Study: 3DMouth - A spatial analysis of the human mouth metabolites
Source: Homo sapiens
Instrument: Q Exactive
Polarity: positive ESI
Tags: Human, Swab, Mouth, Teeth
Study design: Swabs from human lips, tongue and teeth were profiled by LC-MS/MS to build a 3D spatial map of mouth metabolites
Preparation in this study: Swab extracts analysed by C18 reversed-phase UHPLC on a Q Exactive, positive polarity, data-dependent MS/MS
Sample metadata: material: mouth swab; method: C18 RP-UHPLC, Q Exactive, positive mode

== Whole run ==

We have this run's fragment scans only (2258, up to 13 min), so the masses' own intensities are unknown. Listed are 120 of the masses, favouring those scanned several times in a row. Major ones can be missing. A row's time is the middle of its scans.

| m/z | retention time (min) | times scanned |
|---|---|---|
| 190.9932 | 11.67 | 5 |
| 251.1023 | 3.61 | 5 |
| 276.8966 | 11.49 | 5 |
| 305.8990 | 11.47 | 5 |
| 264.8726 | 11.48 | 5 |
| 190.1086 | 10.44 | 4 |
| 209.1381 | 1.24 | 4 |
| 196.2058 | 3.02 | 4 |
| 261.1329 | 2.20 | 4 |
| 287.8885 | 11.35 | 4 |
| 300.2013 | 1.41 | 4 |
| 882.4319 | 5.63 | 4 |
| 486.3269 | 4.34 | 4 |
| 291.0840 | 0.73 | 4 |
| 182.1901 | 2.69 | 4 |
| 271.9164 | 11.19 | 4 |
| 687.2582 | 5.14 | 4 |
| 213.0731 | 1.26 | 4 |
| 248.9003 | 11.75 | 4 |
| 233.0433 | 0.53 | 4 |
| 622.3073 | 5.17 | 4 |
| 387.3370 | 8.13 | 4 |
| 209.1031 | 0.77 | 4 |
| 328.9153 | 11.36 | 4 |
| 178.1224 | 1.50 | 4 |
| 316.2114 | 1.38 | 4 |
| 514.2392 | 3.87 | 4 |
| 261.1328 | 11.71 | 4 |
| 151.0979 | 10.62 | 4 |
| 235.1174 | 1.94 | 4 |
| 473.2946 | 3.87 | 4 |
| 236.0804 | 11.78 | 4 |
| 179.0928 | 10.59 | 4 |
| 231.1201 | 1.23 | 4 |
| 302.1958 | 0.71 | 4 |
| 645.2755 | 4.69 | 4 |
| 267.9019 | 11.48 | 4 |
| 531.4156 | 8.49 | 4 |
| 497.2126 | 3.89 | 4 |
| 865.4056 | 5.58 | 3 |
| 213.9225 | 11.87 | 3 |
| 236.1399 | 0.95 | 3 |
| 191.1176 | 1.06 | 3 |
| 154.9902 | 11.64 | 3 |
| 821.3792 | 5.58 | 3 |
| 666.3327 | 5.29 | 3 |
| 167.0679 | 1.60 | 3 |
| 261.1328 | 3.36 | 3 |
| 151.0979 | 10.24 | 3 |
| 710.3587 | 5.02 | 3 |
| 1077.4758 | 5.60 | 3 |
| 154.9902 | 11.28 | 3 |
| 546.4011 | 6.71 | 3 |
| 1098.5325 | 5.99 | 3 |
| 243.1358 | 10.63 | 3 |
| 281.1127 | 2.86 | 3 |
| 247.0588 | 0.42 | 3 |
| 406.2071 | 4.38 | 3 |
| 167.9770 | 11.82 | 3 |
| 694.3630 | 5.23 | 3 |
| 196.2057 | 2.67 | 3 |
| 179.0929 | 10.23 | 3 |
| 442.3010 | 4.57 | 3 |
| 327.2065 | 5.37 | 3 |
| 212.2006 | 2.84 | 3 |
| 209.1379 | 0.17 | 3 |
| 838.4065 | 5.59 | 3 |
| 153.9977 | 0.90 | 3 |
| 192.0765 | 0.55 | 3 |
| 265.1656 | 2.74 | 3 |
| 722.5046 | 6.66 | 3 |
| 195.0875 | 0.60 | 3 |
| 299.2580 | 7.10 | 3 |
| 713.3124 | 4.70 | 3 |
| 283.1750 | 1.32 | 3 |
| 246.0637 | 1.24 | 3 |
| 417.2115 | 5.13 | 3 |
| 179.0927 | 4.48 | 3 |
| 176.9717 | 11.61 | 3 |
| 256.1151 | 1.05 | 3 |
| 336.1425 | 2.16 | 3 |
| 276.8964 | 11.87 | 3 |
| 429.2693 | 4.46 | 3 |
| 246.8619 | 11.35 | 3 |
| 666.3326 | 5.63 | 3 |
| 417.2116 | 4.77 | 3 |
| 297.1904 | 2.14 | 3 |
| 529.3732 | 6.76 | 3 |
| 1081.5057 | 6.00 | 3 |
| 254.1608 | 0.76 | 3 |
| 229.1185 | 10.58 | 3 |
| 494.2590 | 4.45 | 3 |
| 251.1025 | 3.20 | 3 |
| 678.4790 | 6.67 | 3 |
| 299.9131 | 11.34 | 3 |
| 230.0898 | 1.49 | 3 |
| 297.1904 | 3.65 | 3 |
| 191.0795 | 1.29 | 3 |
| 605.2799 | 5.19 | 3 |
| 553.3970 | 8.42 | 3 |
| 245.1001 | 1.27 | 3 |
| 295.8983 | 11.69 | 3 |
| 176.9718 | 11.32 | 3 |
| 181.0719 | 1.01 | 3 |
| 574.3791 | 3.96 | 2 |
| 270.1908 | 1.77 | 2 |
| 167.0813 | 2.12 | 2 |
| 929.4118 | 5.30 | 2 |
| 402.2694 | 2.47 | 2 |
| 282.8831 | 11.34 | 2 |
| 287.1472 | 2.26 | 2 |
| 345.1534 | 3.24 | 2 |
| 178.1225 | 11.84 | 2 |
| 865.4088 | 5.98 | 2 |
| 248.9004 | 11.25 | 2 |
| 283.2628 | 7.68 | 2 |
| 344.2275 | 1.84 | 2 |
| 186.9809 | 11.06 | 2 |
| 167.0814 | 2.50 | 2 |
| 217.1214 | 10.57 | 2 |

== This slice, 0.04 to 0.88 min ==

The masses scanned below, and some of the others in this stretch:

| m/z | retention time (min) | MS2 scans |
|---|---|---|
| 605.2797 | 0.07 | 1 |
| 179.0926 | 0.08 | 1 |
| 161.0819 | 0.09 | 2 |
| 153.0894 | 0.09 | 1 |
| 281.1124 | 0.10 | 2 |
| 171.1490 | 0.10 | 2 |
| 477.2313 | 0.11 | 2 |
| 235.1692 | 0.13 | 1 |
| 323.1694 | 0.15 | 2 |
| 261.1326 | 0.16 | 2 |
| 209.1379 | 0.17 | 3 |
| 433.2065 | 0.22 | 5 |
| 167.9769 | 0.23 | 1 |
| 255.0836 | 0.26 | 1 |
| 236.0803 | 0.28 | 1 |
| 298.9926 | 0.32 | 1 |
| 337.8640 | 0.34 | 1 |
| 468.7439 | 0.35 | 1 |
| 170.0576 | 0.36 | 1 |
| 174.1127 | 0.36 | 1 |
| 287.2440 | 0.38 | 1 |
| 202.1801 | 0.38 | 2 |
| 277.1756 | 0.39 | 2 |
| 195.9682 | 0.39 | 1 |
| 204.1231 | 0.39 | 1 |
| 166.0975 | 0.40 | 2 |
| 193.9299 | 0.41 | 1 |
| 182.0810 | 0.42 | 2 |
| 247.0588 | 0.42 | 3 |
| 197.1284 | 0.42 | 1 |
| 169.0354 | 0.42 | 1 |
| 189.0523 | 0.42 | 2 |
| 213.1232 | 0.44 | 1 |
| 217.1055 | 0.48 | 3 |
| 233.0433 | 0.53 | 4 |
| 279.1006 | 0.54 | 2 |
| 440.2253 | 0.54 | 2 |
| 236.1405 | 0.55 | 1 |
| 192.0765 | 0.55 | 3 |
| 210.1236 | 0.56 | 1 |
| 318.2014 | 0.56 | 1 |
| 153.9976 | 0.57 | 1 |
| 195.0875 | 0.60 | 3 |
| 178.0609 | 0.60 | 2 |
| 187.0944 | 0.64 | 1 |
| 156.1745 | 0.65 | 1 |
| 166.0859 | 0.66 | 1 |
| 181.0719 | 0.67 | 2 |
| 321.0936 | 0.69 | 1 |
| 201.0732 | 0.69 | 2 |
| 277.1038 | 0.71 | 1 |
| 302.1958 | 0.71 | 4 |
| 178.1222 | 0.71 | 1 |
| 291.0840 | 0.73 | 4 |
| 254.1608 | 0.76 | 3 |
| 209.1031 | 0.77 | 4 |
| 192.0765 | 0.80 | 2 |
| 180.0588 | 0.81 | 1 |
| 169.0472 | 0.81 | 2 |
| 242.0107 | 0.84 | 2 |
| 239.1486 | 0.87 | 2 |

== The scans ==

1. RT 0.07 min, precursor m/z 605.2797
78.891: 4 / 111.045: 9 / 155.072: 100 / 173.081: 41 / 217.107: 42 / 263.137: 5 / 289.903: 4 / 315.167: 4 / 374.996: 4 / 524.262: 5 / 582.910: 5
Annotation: Ion C35H39F2N2O5+; neutral C35H38F2N2O5, RDBE 17; structure open.
Annotated peaks: 173.081 C8H13O4+; 217.107 C10H17O5+; 263.137 C15H17F2N2+; 315.167 C19H21F2N2+

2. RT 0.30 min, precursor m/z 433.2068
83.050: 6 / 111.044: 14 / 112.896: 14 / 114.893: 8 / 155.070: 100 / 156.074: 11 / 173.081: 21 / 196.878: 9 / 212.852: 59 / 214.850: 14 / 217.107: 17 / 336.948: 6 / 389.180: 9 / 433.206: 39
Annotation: Tentatively 1,4,7,14,17,20-hexaoxacyclohexacosane-8,13,21,26-tetrone, O=C1CCCCC(=O)OCCOCCOC(=O)CCCCC(=O)OCCOCCO1 or a related isomer (C20H32O10, [M+H]+). (p = 0.51).
Annotated peaks: 83.050 C5H7O+; 111.044 C6H7O2+; 173.081 C8H13O4+; 217.107 C10H17O5+; 389.180 C18H29O9+ (loss of C2H4O); 433.206 precursor
Ranked candidates for C20H32O10 [M+H]+: 0.40 1,4,7,14,17,20-hexaoxacyclohexacosane-8,13,21,26-tetrone, O=C1CCCCC(=O)OCCOCCOC(=O)CCCCC(=O)OCCOCCO1; 0.60 not listed

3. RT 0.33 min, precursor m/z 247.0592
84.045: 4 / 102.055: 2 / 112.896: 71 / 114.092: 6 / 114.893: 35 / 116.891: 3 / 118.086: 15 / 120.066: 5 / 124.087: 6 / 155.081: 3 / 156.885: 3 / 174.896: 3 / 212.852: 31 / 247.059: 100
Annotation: Fragments with one fitting formula: 124.087 C6H10N3+, 120.066 C4H10NO3+, 118.086 C5H12NO2+, 114.092 C6H12NO+, 84.045 C4H6NO+. Formula: undetermined. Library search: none.

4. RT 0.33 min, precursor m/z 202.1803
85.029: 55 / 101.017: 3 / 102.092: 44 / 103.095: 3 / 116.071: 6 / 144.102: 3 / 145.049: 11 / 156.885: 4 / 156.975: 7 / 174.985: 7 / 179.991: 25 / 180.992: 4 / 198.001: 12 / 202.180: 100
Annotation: Tentatively 4-Hydroxy-1-(2-hydroxyethyl)-2,2,6,6-tetramethylpiperidine, CC1(C)CC(O)CC(C)(C)N1CCO (C11H23NO2, [M+H]+). (p = 0.67).
Annotated peaks: 85.029 C4H5O2+; 102.092 C5H12NO+; 116.071 C5H10NO2+ (loss of C6H14); 144.102 C7H14NO2+ (loss of C4H10); 202.180 precursor
Ranked candidates for C11H23NO2 [M+H]+: 0.67 4-Hydroxy-1-(2-hydroxyethyl)-2,2,6,6-tetramethylpiperidine, CC1(C)CC(O)CC(C)(C)N1CCO; 0.33 not listed

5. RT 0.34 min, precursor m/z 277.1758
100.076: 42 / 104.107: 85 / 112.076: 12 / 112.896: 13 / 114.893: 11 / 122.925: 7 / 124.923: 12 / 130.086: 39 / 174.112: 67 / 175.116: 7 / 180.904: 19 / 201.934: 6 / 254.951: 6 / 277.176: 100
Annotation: C12H25N2O5+; most likely C12H24N2O5 as [M+H]+. No structure assigned. (p = 0.80). Likely class: Oxazinanes. A better scan would help confirm this.
Annotated peaks: 100.076 C5H10NO+; 104.107 C5H14NO+; 112.076 C6H10NO+; 130.086 C6H12NO2+; 174.112 C8H16NO3+; 277.176 precursor
Ranked candidates for C12H24N2O5 [M+H]+: 0.12 [O-][N+]1(CCOCC[N+]2([O-])CCOCC2)CCOCC1 (in silico); 0.03 4-[2-(2-morpholin-4-yloxyethoxy)ethoxy]morpholine, C(CON1CCOCC1)OCCON1CCOCC1; 0.85 not listed

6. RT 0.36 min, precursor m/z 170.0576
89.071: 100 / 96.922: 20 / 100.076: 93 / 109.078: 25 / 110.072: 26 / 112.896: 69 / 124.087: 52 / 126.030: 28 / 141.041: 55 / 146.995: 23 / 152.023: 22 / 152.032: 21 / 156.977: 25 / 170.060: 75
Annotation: Ion formula probably C9H9NNaO+. This ion alone may not settle the call.

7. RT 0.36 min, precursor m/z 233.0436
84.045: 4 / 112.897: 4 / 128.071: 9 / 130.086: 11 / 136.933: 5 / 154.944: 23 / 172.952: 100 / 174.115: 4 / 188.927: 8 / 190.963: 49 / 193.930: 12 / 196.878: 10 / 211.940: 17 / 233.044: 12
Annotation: Reads as inorganic or metal-containing ion. (p = 0.80)

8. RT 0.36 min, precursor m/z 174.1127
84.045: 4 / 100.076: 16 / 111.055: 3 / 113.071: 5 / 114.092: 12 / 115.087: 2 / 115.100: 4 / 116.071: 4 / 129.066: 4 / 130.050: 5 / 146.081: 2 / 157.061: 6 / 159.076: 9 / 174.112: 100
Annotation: Ion formula C8H16NO3+; adduct and structure open. (p = 1.00).
Annotated peaks: 84.045 C4H6NO+ (loss of C4H10O2); 100.076 C5H10NO+ (loss of C3H6O2); 114.092 C6H12NO+ (loss of C2H4O2); 116.071 C5H10NO2+ (loss of C3H6O); 130.050 C5H8NO3+ (loss of C3H8); 146.081 C6H12NO3+ (loss of C2H4); 174.112 precursor
Ranked candidates for C8H15NO3 [M+H]+: 0.12 CC(=O)CC(C)NC(C)C(=O)O; 0.88 not listed

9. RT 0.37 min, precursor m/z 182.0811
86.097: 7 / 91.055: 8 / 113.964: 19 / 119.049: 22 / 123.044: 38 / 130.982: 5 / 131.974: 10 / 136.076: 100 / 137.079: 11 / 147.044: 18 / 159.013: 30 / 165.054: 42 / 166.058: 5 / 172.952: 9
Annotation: [M+H]+ of C9H11NO3, probably Tyrosine, NC(Cc1ccc(O)cc1)C(=O)O. (p = 0.84).
Annotated peaks: 91.055 C7H7+ benzyl/tropylium; 119.049 C8H7O+ (loss of CH5NO2); 123.044 C7H7O2+ (loss of C2H5NO); 136.076 C8H10NO+ tyrosine immonium; 147.044 C9H7O2+ (loss of H2O + NH3); 165.054 C9H9O3+ (loss of NH3)
Ranked candidates for C9H11NO3 [M+H]+: 0.84 Tyrosine, NC(Cc1ccc(O)cc1)C(=O)O; 0.16 not listed

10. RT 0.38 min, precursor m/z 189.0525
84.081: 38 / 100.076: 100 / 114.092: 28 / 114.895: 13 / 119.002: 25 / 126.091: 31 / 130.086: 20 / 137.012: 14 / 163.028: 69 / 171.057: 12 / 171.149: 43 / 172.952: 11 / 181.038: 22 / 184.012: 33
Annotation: Fragments with one fitting formula: 100.076 C5H10NO+, 84.081 C5H10N+. Commonly read as 84.081 (lysine or pipecolate immonium), though other structures fit. Formula: undetermined. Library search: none.

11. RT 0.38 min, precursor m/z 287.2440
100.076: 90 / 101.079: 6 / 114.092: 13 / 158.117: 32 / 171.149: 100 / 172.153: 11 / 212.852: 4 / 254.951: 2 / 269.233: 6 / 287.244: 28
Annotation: [M+H]+ of C14H30N4O2, probably N1,N12-Diacetylspermine, CC(=O)NCCCNCCCCNCCCNC(C)=O. (p = 0.72).
Annotated peaks: 100.076 C5H10NO+; 114.092 C6H12NO+; 158.117 C8H16NO2+; 171.149 C9H19N2O+; 269.233 C14H29N4O+ (loss of H2O); 287.244 precursor
Ranked candidates for C14H30N4O2 [M+H]+: 0.72 N1,N12-Diacetylspermine, CC(=O)NCCCNCCCCNCCCNC(C)=O; 0.28 not listed

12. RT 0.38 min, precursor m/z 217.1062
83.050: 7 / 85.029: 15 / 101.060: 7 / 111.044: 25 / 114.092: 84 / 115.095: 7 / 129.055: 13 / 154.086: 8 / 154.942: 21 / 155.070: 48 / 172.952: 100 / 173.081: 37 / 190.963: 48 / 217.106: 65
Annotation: Fragments with one fitting formula: 101.060 C5H9O2+, 85.029 C4H5O2+, 83.050 C5H7O+. Formula: undetermined. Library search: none.

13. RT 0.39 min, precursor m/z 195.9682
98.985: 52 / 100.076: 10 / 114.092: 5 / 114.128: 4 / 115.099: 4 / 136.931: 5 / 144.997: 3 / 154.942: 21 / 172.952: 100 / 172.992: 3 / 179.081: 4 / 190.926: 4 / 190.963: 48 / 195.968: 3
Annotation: Reads as inorganic or metal-containing ion. (p = 0.80)

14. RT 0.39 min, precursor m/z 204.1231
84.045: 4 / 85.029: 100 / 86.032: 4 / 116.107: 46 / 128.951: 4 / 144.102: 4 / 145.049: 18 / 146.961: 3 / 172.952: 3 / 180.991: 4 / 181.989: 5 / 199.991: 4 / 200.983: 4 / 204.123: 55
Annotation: Ion formula C9H18NO4+; adduct and structure open. (p = 1.00).
Annotated peaks: 85.029 C4H5O2+; 116.107 C6H14NO+ (loss of C3H4O3); 145.049 C6H9O4+ (loss of C3H9N); 204.123 precursor

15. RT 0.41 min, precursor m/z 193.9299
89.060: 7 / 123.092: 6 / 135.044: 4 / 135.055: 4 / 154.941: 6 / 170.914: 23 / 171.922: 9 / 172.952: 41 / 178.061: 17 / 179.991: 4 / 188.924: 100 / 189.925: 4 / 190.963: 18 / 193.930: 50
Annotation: Reads as iron adduct ion (FeC3H5NO3Cl+). (p = 0.96)

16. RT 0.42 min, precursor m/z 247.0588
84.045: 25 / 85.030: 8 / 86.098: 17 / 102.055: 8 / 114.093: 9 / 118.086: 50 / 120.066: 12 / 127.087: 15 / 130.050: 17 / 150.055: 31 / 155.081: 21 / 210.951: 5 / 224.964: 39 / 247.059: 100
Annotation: Ion formula probably C9H12KN4O2+. This ion alone may not settle the call.

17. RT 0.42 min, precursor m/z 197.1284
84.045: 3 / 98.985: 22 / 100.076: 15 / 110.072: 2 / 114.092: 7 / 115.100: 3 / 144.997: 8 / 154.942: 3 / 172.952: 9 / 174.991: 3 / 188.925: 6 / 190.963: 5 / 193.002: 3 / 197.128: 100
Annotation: Ion formula probably C10H17N2O2+.

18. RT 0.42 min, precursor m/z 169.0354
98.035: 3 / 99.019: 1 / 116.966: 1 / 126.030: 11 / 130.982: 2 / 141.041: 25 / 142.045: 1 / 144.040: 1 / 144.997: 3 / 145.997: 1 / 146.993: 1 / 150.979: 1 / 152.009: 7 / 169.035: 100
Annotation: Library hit: Uric acid; C5H4N4O3; [M+H]+; O=c1[nH]c(=O)c2[nH]c(=O)[nH]c2[nH]1.
Annotated peaks: 98.035 C3H4N3O+ (loss of C2HNO2); 99.019 C3H3N2O2+ (loss of C2H2N2O); 126.030 C4H4N3O2+ (loss of HNCO); 141.041 C4H5N4O2+ (loss of CO); 169.035 precursor

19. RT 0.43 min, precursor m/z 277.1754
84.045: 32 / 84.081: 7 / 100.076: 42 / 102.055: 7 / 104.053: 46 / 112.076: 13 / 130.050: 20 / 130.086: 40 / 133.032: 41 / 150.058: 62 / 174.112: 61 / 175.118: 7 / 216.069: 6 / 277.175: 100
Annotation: C12H25N2O5+; most likely C12H24N2O5 as [M+H]+. No structure assigned. A better scan would help confirm this. (p = 0.84).
Annotated peaks: 84.045 C4H6NO+; 84.081 C5H10N+; 100.076 C5H10NO+; 102.055 C4H8NO2+; 112.076 C6H10NO+; 130.050 C5H8NO3+; 130.086 C6H12NO2+; 174.112 C8H16NO3+; 277.175 precursor
Ranked candidates for C12H24N2O5 [M+H]+: 0.13 [O-][N+]1(CCOCC[N+]2([O-])CCOCC2)CCOCC1 (in silico); 0.03 4-[2-(2-morpholin-4-yloxyethoxy)ethoxy]morpholine, C(CON1CCOCC1)OCCON1CCOCC1; 0.84 not listed

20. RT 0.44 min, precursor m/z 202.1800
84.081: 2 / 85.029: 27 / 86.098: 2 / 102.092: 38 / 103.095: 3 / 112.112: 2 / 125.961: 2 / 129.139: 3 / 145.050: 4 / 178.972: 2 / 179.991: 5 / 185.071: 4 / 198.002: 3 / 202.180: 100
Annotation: Ion formula C11H24NO2+; adduct and structure open. A better scan would help confirm this. (p = 0.98).
Annotated peaks: 84.081 C5H10N+; 85.029 C4H5O2+; 102.092 C5H12NO+; 112.112 C7H14N+ (loss of C4H10O2); 202.180 precursor
Ranked candidates for C11H23NO2 [M+H]+: 0.10 4-Hydroxy-1-(2-hydroxyethyl)-2,2,6,6-tetramethylpiperidine, CC1(C)CC(O)CC(C)(C)N1CCO; 0.90 not listed

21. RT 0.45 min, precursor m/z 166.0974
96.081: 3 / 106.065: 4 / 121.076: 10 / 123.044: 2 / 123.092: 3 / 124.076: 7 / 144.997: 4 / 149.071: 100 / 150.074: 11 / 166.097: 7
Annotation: C8H12N3O+; most likely C8H11N3O as [M+H]+. No structure assigned. (p = 0.82).
Annotated peaks: 121.076 C7H9N2+ (loss of CH3NO); 124.076 C7H10NO+ (loss of CH2N2); 149.071 C8H9N2O+ (loss of NH3); 166.097 precursor
Ranked candidates for C8H11N3O [M+H]+: 0.25 (3-amino-4-methylphenyl)urea, Cc1ccc(NC(N)=O)cc1N; 0.11 (5-amino-2-methylphenyl)urea, Cc1ccc(N)cc1NC(N)=O; 0.03 (3-amino-2-methylphenyl)urea, Cc1c(N)cccc1NC(N)=O; 0.61 not listed

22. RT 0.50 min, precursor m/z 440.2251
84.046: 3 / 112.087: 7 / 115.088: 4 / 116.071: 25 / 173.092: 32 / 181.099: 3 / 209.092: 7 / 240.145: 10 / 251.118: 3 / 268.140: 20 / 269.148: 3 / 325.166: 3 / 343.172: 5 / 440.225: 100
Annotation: C18H30N7O6+; most likely C18H29N7O6 as [M+H]+. No structure assigned. (p = 0.96).
Annotated peaks: 112.087 C5H10N3+; 116.071 C5H10NO2+; 173.092 C7H13N2O3+; 209.092 C10H13N2O3+; 268.140 C11H18N5O3+; 269.148 C8H21N4O6+; 343.172 C13H23N6O5+ (loss of C5H7NO); 440.225 precursor
Ranked candidates for C18H29N7O6 [M+H]+: 0.18 N=C(N)NCCCC(NC(=O)C1CCC(=O)N1)C(=O)NCC(=O)N1CCCC1C(=O)O (in silico); 0.82 not listed

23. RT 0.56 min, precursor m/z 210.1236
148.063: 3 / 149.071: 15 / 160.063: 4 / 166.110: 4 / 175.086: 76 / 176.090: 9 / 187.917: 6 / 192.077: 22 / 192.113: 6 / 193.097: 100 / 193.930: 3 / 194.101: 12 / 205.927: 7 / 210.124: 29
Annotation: C10H16N3O2+; most likely C10H15N3O2 as [M+H]+. No structure assigned. (p = 0.98). Likely class: Benzene and substituted derivatives.
Annotated peaks: 149.071 C8H9N2O+ (loss of C2H7NO); 175.086 C10H11N2O+ (loss of H2O + NH3); 192.113 C10H14N3O+ (loss of H2O); 193.097 C10H13N2O2+ (loss of NH3); 210.124 precursor

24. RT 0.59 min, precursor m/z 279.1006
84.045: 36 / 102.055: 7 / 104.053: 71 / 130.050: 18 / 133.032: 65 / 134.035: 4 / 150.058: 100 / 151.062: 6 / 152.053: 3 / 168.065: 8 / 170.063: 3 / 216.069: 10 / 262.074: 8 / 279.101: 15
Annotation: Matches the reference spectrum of gamma-Glutamylmethionine. Formula C10H18N2O5S, ion [M+H]+, structure CSCCC(N=C(O)CCC(N)C(=O)O)C(=O)O.
Annotated peaks: 84.045 C4H6NO+; 102.055 C4H8NO2+; 104.053 C4H10NS+; 130.050 C5H8NO3+; 133.032 C5H9O2S+; 150.058 C5H12NO2S+; 168.065 C8H10NO3+; 170.063 C8H12NOS+; 216.069 C9H14NO3S+ (loss of CH5NO2); 262.074 C10H16NO5S+ (loss of NH3); 279.101 precursor

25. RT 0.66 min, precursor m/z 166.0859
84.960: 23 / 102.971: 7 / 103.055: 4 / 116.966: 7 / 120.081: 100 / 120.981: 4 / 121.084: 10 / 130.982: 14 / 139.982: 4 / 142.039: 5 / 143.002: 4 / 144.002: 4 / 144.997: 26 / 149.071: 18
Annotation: Best structure, with high confidence: Phenylalanine, NC(Cc1ccccc1)C(=O)O (C9H11NO2, [M+H]+). (p = 0.90).
Annotated peaks: 103.055 C8H7+ (loss of CH5NO2); 120.081 C8H10N+ phenylalanine immonium
Ranked candidates for C9H11NO2 [M+H]+: 0.90 Phenylalanine, NC(Cc1ccccc1)C(=O)O; 0.10 not listed

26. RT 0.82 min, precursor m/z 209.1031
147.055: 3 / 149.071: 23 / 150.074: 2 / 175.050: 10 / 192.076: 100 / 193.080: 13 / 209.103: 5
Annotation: Ion formula C9H13N4O2+; adduct and structure open. Possibly formed in the source. (p = 1.00).
Annotated peaks: 149.071 C8H9N2O+ (loss of CH4N2O); 192.076 C9H10N3O2+ (loss of NH3); 209.103 precursor

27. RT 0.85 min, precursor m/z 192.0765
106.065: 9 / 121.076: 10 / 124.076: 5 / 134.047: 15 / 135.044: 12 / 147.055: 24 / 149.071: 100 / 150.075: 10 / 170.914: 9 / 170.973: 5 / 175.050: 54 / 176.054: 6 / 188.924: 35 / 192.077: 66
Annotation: C9H10N3O2+; most likely C9H9N3O2 as [M+H]+. No structure assigned. (p = 0.91).
Annotated peaks: 106.065 C7H8N+ (loss of C2H2N2O2); 121.076 C7H9N2+ (loss of C2HNO2); 124.076 C7H10NO+ (loss of C2N2O); 134.047 C7H6N2O+•; 135.044 C8H7O2+ (loss of CH3N3); 147.055 C8H7N2O+ (loss of CH3NO); 149.071 C8H9N2O+ (loss of HNCO); 175.050 C9H7N2O2+ (loss of NH3); 192.077 precursor

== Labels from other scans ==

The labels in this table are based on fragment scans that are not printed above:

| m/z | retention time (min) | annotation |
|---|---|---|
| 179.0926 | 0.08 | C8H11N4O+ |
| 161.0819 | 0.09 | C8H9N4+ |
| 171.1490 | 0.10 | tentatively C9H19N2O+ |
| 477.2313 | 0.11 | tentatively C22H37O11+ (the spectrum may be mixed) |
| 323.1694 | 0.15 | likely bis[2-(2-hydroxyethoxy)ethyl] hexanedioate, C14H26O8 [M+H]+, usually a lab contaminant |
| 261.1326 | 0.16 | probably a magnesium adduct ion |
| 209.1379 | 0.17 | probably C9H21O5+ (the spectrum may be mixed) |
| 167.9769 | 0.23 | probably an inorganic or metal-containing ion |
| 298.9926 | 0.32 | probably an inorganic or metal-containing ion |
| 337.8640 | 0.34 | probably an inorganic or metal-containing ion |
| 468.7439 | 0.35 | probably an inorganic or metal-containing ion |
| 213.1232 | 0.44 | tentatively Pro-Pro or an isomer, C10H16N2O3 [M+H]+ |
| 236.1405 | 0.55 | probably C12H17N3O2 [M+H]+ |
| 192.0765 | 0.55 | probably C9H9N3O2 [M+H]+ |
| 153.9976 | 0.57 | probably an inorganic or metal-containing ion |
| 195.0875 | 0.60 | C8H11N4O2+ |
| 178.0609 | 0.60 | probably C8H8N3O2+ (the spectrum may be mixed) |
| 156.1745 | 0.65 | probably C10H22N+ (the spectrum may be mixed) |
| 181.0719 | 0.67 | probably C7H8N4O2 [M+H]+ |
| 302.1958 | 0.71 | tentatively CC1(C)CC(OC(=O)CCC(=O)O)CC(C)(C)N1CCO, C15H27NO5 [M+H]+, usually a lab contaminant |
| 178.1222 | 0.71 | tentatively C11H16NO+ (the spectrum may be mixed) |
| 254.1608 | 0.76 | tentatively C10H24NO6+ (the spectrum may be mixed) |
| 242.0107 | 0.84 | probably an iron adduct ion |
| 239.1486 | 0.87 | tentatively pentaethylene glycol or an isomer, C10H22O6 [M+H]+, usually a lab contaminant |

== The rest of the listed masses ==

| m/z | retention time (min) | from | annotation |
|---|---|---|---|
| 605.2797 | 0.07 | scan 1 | C35H39F2N2O5+ |
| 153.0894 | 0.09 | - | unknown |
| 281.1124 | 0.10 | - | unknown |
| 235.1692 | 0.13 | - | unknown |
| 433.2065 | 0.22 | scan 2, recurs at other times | tentatively 1,4,7,14,17,20-hexaoxacyclohexacosane-8,13,21,26-tetrone or an isomer, C20H32O10 [M+H]+, usually a lab contaminant (perhaps background, or a peak's tail) |
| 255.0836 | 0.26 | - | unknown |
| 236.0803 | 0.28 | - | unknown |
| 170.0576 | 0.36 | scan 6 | tentatively C9H9NNaO+ |
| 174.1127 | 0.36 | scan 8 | C8H16NO3+ |
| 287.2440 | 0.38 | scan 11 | likely N1,N12-Diacetylspermine, C14H30N4O2 [M+H]+ |
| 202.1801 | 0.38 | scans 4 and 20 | tentatively 4-Hydroxy-1-(2-hydroxyethyl)-2,2,6,6-tetramethylpiperidine, C11H23NO2 [M+H]+, usually a lab contaminant |
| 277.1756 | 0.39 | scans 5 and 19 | probably C12H24N2O5 [M+H]+ |
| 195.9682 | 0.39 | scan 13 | probably an inorganic or metal-containing ion |
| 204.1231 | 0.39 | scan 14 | C9H18NO4+ |
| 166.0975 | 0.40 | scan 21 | probably C8H11N3O [M+H]+ |
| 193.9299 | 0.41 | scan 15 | probably an iron adduct ion |
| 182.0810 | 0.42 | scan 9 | likely Tyrosine, C9H11NO3 [M+H]+ |
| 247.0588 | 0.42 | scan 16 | tentatively C9H12KN4O2+ |
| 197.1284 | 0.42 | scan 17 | tentatively C10H17N2O2+ |
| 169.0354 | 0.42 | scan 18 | putatively Uric acid, C5H4N4O3 [M+H]+ |
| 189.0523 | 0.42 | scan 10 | unknown |
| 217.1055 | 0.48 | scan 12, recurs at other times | unknown (perhaps background, or a peak's tail) |
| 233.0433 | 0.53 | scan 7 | probably an inorganic or metal-containing ion |
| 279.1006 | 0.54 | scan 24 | putatively gamma-Glutamylmethionine, C10H18N2O5S [M+H]+ |
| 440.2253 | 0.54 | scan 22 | probably C18H29N7O6 [M+H]+ |
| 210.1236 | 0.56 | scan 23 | probably C10H15N3O2 [M+H]+ |
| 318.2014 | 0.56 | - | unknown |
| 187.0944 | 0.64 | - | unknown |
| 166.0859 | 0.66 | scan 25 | Phenylalanine, C9H11NO2 [M+H]+ |
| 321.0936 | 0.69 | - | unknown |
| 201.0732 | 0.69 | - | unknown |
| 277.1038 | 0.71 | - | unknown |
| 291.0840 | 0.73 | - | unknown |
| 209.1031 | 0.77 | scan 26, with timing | probably [M+NH4]+ of the molecule that gives 192.0765 (C9H9N3O2) |
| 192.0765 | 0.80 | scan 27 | probably C9H9N3O2 [M+H]+ |
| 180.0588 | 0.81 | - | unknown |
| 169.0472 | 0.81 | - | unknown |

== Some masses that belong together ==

- At 0.80 min, 2 masses probably come from one molecule, C9H9N3O2: 192.0765 [M+H]+ and 209.1031 [M+NH4]+.